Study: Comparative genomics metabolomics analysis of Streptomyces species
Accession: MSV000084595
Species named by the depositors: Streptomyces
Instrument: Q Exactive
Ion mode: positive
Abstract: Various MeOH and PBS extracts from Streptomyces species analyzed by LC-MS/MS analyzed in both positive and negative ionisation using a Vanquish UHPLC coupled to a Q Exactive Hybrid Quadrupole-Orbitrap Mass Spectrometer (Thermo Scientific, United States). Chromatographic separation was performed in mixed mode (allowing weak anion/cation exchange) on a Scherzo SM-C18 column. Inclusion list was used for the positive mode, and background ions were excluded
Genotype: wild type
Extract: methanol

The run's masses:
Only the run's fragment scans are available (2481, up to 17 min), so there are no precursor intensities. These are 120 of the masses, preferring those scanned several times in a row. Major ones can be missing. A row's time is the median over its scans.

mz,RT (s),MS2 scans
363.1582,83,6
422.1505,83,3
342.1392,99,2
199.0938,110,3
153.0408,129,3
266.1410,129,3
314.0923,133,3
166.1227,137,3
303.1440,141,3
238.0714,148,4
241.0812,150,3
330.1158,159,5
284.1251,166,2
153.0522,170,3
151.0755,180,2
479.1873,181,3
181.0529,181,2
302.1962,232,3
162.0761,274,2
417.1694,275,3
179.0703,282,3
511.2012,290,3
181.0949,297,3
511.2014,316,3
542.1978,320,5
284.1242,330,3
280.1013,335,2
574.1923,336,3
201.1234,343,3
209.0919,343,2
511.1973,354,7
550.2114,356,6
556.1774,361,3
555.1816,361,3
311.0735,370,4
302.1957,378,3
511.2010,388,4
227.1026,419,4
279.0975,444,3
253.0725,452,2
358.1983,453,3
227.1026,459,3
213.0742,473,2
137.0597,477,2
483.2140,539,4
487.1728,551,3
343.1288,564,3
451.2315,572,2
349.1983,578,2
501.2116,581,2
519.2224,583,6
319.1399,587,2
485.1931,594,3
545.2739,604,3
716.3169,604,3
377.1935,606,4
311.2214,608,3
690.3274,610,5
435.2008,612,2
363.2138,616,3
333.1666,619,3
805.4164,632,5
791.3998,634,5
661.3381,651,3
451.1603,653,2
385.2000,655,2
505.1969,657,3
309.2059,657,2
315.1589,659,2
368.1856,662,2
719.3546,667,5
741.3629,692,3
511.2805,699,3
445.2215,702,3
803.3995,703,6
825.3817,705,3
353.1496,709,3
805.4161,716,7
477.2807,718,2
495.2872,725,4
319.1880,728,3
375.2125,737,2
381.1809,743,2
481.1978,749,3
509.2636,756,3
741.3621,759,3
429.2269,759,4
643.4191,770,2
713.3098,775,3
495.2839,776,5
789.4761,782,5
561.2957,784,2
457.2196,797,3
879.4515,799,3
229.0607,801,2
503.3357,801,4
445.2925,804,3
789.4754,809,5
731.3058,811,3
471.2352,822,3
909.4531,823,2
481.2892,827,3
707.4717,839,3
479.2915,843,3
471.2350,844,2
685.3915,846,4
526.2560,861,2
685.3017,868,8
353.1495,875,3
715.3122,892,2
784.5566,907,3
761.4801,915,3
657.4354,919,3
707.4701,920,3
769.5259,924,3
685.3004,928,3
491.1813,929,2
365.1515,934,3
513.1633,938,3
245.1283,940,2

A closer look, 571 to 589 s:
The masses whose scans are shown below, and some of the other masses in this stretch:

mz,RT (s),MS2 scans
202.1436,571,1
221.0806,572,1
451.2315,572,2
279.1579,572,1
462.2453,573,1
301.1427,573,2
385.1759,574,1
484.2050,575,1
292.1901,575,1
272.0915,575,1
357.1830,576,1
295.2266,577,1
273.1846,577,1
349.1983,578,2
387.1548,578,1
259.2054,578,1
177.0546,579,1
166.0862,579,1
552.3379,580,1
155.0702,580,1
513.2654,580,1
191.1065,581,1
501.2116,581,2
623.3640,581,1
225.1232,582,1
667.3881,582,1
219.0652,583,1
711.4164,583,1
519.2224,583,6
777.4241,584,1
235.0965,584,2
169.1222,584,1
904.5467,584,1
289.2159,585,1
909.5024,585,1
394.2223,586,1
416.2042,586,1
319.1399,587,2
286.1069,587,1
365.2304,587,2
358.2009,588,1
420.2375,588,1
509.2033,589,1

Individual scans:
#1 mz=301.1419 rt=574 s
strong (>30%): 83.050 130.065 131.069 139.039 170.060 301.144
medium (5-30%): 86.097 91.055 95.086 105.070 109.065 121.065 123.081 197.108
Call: Fragments with one fitting formula: 139.039 C7H7O3+, 130.065 C9H8N+, 109.065 C7H9O+, 95.086 C7H11+, 83.050 C5H7O+.

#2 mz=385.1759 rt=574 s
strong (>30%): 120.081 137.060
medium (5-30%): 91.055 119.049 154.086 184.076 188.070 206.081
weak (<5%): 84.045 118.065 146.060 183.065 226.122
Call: Assigned product ions: 137.060 C8H9O2+, 120.081 C8H10N+. Likely formula C21H24N2O5 ([M+H]+, ion C21H25N2O5+).

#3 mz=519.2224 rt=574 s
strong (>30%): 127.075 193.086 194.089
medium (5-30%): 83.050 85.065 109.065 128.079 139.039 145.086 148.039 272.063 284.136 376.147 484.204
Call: The ion is C27H35O10+. This ion alone may not settle the call.

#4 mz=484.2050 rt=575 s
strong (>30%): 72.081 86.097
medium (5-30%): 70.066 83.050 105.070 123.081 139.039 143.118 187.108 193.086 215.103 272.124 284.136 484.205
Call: Fragments with one fitting formula: 143.118 C7H15N2O+, 139.039 C7H7O3+, 123.081 C8H11O+, 86.097 C5H12N+, 83.050 C5H7O+.

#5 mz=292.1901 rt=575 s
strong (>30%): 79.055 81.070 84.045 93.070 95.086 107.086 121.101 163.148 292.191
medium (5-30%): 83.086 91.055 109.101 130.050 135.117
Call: Neutral losses: C5H7NO3 to 163.148. Fragment formulas: 163.148 C12H19+, 121.101 C9H13+, 107.086 C8H11+, 95.086 C7H11+, 93.070 C7H9+, 81.070 C6H9+. Likely formula C17H25NO3 ([M+H]+, ion C17H26NO3+).

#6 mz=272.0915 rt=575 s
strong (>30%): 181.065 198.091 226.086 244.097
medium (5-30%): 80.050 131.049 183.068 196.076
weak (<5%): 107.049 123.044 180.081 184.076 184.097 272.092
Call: Likely formula C15H13NO4 ([M+H]+, ion C15H14NO4+).

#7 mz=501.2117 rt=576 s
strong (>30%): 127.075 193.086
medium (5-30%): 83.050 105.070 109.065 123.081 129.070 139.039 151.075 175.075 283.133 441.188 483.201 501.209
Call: Peaks explained: 483.201 C27H31O8+, 193.086 C11H13O3+, 139.039 C7H7O3+, 127.075 C7H11O2+, 109.065 C7H9O+, 83.050 C5H7O+. The ion is C27H33O9+.

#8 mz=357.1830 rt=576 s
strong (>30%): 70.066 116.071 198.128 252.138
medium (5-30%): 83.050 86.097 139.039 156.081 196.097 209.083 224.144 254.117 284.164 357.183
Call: Fragments with one fitting formula: 156.081 C11H10N+, 139.039 C7H7O3+, 116.071 C5H10NO2+, 86.097 C5H12N+, 83.050 C5H7O+.

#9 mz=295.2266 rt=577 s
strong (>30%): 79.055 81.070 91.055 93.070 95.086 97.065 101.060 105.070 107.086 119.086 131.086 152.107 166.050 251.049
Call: Fragments with one fitting formula: 95.086 C7H11+, 93.070 C7H9+, 91.055 C7H7+, 81.070 C6H9+, 79.055 C6H7+.

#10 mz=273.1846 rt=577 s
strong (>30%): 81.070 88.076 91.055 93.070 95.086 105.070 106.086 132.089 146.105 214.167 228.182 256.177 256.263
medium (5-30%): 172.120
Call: Fragments with one fitting formula: 105.070 C8H9+, 95.086 C7H11+, 93.070 C7H9+, 91.055 C7H7+, 81.070 C6H9+.

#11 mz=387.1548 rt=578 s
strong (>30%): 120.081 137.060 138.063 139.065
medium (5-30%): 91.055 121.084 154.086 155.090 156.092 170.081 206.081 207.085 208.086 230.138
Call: Fragments with one fitting formula: 170.081 C8H12NO3+, 154.086 C8H12NO2+, 120.081 C8H10N+, 91.055 C7H7+.

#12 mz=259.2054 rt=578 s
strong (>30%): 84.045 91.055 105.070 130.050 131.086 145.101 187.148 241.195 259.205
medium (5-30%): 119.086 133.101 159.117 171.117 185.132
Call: Neutral losses: H2O to 241.195. Fragment formulas: 241.195 C18H25+, 187.148 C14H19+, 105.070 C8H9+. The ion is C18H27O+.

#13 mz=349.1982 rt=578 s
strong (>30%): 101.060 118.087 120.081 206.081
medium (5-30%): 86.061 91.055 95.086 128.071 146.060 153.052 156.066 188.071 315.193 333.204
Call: Fragments with one fitting formula: 128.071 C6H10NO2+, 120.081 C8H10N+, 118.087 C5H12NO2+, 101.060 C5H9O2+, 86.061 C4H8NO+.

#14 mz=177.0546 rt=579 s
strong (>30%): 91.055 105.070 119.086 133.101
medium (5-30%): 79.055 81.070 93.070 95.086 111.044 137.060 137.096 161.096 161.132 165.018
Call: Neutral losses: C3H2O3 to 91.055. Assigned product ions: 105.070 C8H9+, 93.070 C7H9+, 91.055 C7H7+, 79.055 C6H7+. The ion is C10H9O3+. Much of the strong signal is not assigned to this ion.

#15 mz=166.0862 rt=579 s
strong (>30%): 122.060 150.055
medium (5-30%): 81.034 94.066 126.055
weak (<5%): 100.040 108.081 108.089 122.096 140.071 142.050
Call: Assigned ions: 150.055 C8H8NO2+, 126.055 C6H8NO2+, 122.060 C7H8NO+. The ion is C9H12NO2+.

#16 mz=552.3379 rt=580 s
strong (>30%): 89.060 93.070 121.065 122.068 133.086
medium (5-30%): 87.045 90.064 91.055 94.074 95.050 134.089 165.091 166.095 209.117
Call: Fragments: 165.091 C10H13O2+, 133.086 C6H13O3+, 121.065 C8H9O+, 95.050 C6H7O+, 93.070 C7H9+, 89.060 C4H9O2+. Tentatively OCCOCCOCCOCCOCCOCCOCCOCCOCCOCCOc1ccccc1 or a related isomer (C26H46O11, [M+NH4]+). Likely class: Phenol ethers.
Candidates for C26H46O11 [M+NH4]+, with the chance of each: OCCOCCOCCOCCOCCOCCOCCOCCOCCOCCOc1ccccc1 42%; something else 58%

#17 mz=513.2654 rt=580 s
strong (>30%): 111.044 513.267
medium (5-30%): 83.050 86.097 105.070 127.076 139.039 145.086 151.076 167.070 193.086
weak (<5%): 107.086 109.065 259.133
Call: Fragments with one fitting formula: 139.039 C7H7O3+, 127.076 C7H11O2+, 111.044 C6H7O2+, 86.097 C5H12N+, 83.050 C5H7O+. Candidate ion formulas, none certain: C21H41N2O12+, score 0.42.

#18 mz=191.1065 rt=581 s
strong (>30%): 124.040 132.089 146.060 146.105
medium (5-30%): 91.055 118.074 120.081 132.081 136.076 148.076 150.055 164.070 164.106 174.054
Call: Fragments with one fitting formula: 148.076 C9H10NO+, 146.060 C9H8NO+, 132.081 C9H10N+, 120.081 C8H10N+, 91.055 C7H7+.

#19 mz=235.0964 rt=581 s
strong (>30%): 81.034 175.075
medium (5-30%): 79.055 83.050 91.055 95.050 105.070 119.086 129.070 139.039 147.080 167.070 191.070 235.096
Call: Peaks explained: 175.075 C11H11O2+, 167.070 C9H11O3+, 147.080 C10H11O+, 139.039 C7H7O3+, 83.050 C5H7O+, 81.034 C5H5O+. The ion is C13H15O4+.

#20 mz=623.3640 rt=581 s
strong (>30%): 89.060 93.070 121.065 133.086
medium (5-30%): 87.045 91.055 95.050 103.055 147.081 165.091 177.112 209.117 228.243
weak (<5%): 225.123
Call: Fragment formulas: 165.091 C10H13O2+, 133.086 C6H13O3+, 121.065 C8H9O+, 93.070 C7H9+, 89.060 C4H9O2+, 87.045 C4H7O2+. Likely OCCOCCOCCOCCOCCOCCOCCOCCOCCOCCOCCOCCOc1ccccc1 (C30H54O13, [M+H]+). Likely class: Phenol ethers.
Candidates for C30H54O13 [M+H]+, with the chance of each: OCCOCCOCCOCCOCCOCCOCCOCCOCCOCCOCCOCCOc1ccccc1 70%; something else 30%

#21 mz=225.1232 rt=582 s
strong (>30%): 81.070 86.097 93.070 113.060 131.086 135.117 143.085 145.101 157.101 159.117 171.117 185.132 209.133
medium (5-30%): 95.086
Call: Ion formula probably C11H17N2O3+.
Candidates for C11H16N2O3 [M+H]+, with the chance of each: Vinbarbital, CCC=C(C)C1(CC)C(=O)NC(=O)NC1=O 10%; 6-cyclohex-3-enyl-5-nitropiperidin-2-one, O=C1CCC([N+](=O)[O-])C(C2CC=CCC2)N1 4%; Enallylpropymal, C=CCC1(C(C)C)C(=O)NC(=O)N(C)C1=O 4%; something else 82%

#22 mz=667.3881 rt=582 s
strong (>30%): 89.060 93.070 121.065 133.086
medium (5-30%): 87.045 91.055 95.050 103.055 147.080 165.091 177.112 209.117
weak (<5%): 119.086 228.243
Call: Fragments with one fitting formula: 133.086 C6H13O3+, 121.065 C8H9O+, 93.070 C7H9+, 89.060 C4H9O2+, 87.045 C4H7O2+. Candidate ion formulas, none certain: C32H59O14+, score 0.34.

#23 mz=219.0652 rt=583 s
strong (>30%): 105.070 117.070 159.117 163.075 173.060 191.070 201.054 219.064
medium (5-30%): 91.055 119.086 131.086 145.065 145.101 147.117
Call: Assigned product ions: 201.054 C12H9O3+, 191.070 C11H11O3+, 173.060 C11H9O2+. The ion is best explained as C12H11O4+.

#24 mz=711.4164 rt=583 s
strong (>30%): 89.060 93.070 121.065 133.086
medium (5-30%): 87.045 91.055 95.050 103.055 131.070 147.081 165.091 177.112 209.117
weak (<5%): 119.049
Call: Fragment formulas: 133.086 C6H13O3+, 121.065 C8H9O+, 93.070 C7H9+, 89.060 C4H9O2+. Tentatively OCCOCCOCCOCCOCCOCCOCCOCCOCCOCCOCCOCCOCCOCCOc1ccccc1 (C34H62O15, [M+H]+). Likely class: Phenol ethers.
Candidates for C34H62O15 [M+H]+, with the chance of each: OCCOCCOCCOCCOCCOCCOCCOCCOCCOCCOCCOCCOCCOCCOc1ccccc1 63%; something else 37%

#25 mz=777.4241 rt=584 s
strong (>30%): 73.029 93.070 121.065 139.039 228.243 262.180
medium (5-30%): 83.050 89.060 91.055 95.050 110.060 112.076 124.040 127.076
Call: Fragments with one fitting formula: 139.039 C7H7O3+, 121.065 C8H9O+, 110.060 C6H8NO+, 93.070 C7H9+, 91.055 C7H7+.

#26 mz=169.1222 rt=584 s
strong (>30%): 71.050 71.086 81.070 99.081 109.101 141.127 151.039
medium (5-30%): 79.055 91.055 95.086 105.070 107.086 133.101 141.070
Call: Fragments: 141.127 C9H17O+, 109.101 C8H13+, 99.081 C6H11O+, 81.070 C6H9+, 71.086 C5H11+, 71.050 C4H7O+. The ion is C10H17O2+.

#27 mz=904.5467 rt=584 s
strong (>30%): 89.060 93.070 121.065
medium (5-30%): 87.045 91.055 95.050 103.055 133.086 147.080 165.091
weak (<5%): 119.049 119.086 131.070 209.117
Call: Assigned ions: 133.086 C6H13O3+, 121.065 C8H9O+, 93.070 C7H9+, 91.055 C7H7+, 89.060 C4H9O2+, 87.045 C4H7O2+. Tentatively OCCOCCOCCOCCOCCOCCOCCOCCOCCOCCOCCOCCOCCOCCOCCOCCOCCOCCOc1ccccc1 (C42H78O19, [M+NH4]+).
Candidates for C42H78O19 [M+NH4]+, with the chance of each: OCCOCCOCCOCCOCCOCCOCCOCCOCCOCCOCCOCCOCCOCCOCCOCCOCCOCCOc1ccccc1 63%; something else 37%

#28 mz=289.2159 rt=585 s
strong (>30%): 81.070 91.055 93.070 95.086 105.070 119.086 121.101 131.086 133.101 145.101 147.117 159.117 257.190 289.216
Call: Fragment formulas: 147.117 C11H15+, 133.101 C10H13+, 119.086 C9H11+, 105.070 C8H9+, 93.070 C7H9+, 91.055 C7H7+. The ion is C19H29O2+.

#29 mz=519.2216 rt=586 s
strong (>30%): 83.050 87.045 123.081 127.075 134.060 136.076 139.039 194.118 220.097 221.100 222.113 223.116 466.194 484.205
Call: Fragments with one fitting formula: 139.039 C7H7O3+, 136.076 C8H10NO+, 127.075 C7H11O2+, 87.045 C4H7O2+, 83.050 C5H7O+.

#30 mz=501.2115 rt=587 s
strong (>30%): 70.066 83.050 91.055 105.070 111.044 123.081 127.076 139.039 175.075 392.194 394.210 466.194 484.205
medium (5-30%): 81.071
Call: Fragments with one fitting formula: 139.039 C7H7O3+, 127.076 C7H11O2+, 123.081 C8H11O+, 91.055 C7H7+, 83.050 C5H7O+.

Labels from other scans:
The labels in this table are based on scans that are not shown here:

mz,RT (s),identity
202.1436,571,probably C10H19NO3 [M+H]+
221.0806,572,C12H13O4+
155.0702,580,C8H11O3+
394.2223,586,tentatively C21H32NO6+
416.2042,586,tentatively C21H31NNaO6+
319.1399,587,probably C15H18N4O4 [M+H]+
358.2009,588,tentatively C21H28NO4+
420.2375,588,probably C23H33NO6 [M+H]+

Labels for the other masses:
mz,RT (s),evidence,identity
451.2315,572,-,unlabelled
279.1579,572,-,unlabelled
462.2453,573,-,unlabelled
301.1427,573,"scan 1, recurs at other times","unlabelled (perhaps background, or a peak's tail)"
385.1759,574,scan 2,probably C21H24N2O5 [M+H]+
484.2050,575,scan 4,unlabelled
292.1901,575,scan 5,probably C17H25NO3 [M+H]+
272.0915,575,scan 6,probably C15H13NO4 [M+H]+
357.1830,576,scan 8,unlabelled
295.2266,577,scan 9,unlabelled
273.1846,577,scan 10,unlabelled
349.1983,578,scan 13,unlabelled
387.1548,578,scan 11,unlabelled
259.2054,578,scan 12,C18H27O+
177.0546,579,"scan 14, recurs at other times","probably C10H9O3+ (the spectrum may be mixed) (perhaps background, or a peak's tail)"
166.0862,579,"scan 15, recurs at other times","C9H12NO2+ (perhaps background, or a peak's tail)"
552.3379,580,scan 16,"tentatively OCCOCCOCCOCCOCCOCCOCCOCCOCCOCCOc1ccccc1 or an isomer, C26H46O11 [M+NH4]+, usually a lab contaminant"
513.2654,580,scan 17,unlabelled
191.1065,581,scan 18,unlabelled
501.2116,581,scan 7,C27H33O9+
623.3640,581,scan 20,"likely OCCOCCOCCOCCOCCOCCOCCOCCOCCOCCOCCOCCOc1ccccc1, C30H54O13 [M+H]+, usually a lab contaminant"
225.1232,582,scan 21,tentatively C11H17N2O3+
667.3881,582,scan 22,unlabelled
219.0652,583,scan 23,C12H11O4+
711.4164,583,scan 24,"tentatively OCCOCCOCCOCCOCCOCCOCCOCCOCCOCCOCCOCCOCCOCCOc1ccccc1, C34H62O15 [M+H]+, usually a lab contaminant"
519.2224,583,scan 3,probably C27H35O10+
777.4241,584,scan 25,unlabelled
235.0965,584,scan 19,C13H15O4+
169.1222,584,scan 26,C10H17O2+
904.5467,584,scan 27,"tentatively OCCOCCOCCOCCOCCOCCOCCOCCOCCOCCOCCOCCOCCOCCOCCOCCOCCOCCOc1ccccc1, C42H78O19 [M+NH4]+, usually a lab contaminant"
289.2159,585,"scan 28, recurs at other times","C19H29O2+ (perhaps background, or a peak's tail)"
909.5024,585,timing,"probably [M+Na]+ of the molecule that gives 904.5467 (C42H78O19), usually a lab contaminant"
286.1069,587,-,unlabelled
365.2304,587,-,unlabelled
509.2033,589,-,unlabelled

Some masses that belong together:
- At 584 s, 2 masses probably come from one molecule, tentatively OCCOCCOCCOCCOCCOCCOCCOCCOCCOCCOCCOCCOCCOCCOCCOCCOCCOCCOc1ccccc1 (C42H78O19), usually a lab contaminant: 904.5467 [M+NH4]+ and 909.5024 [M+Na]+.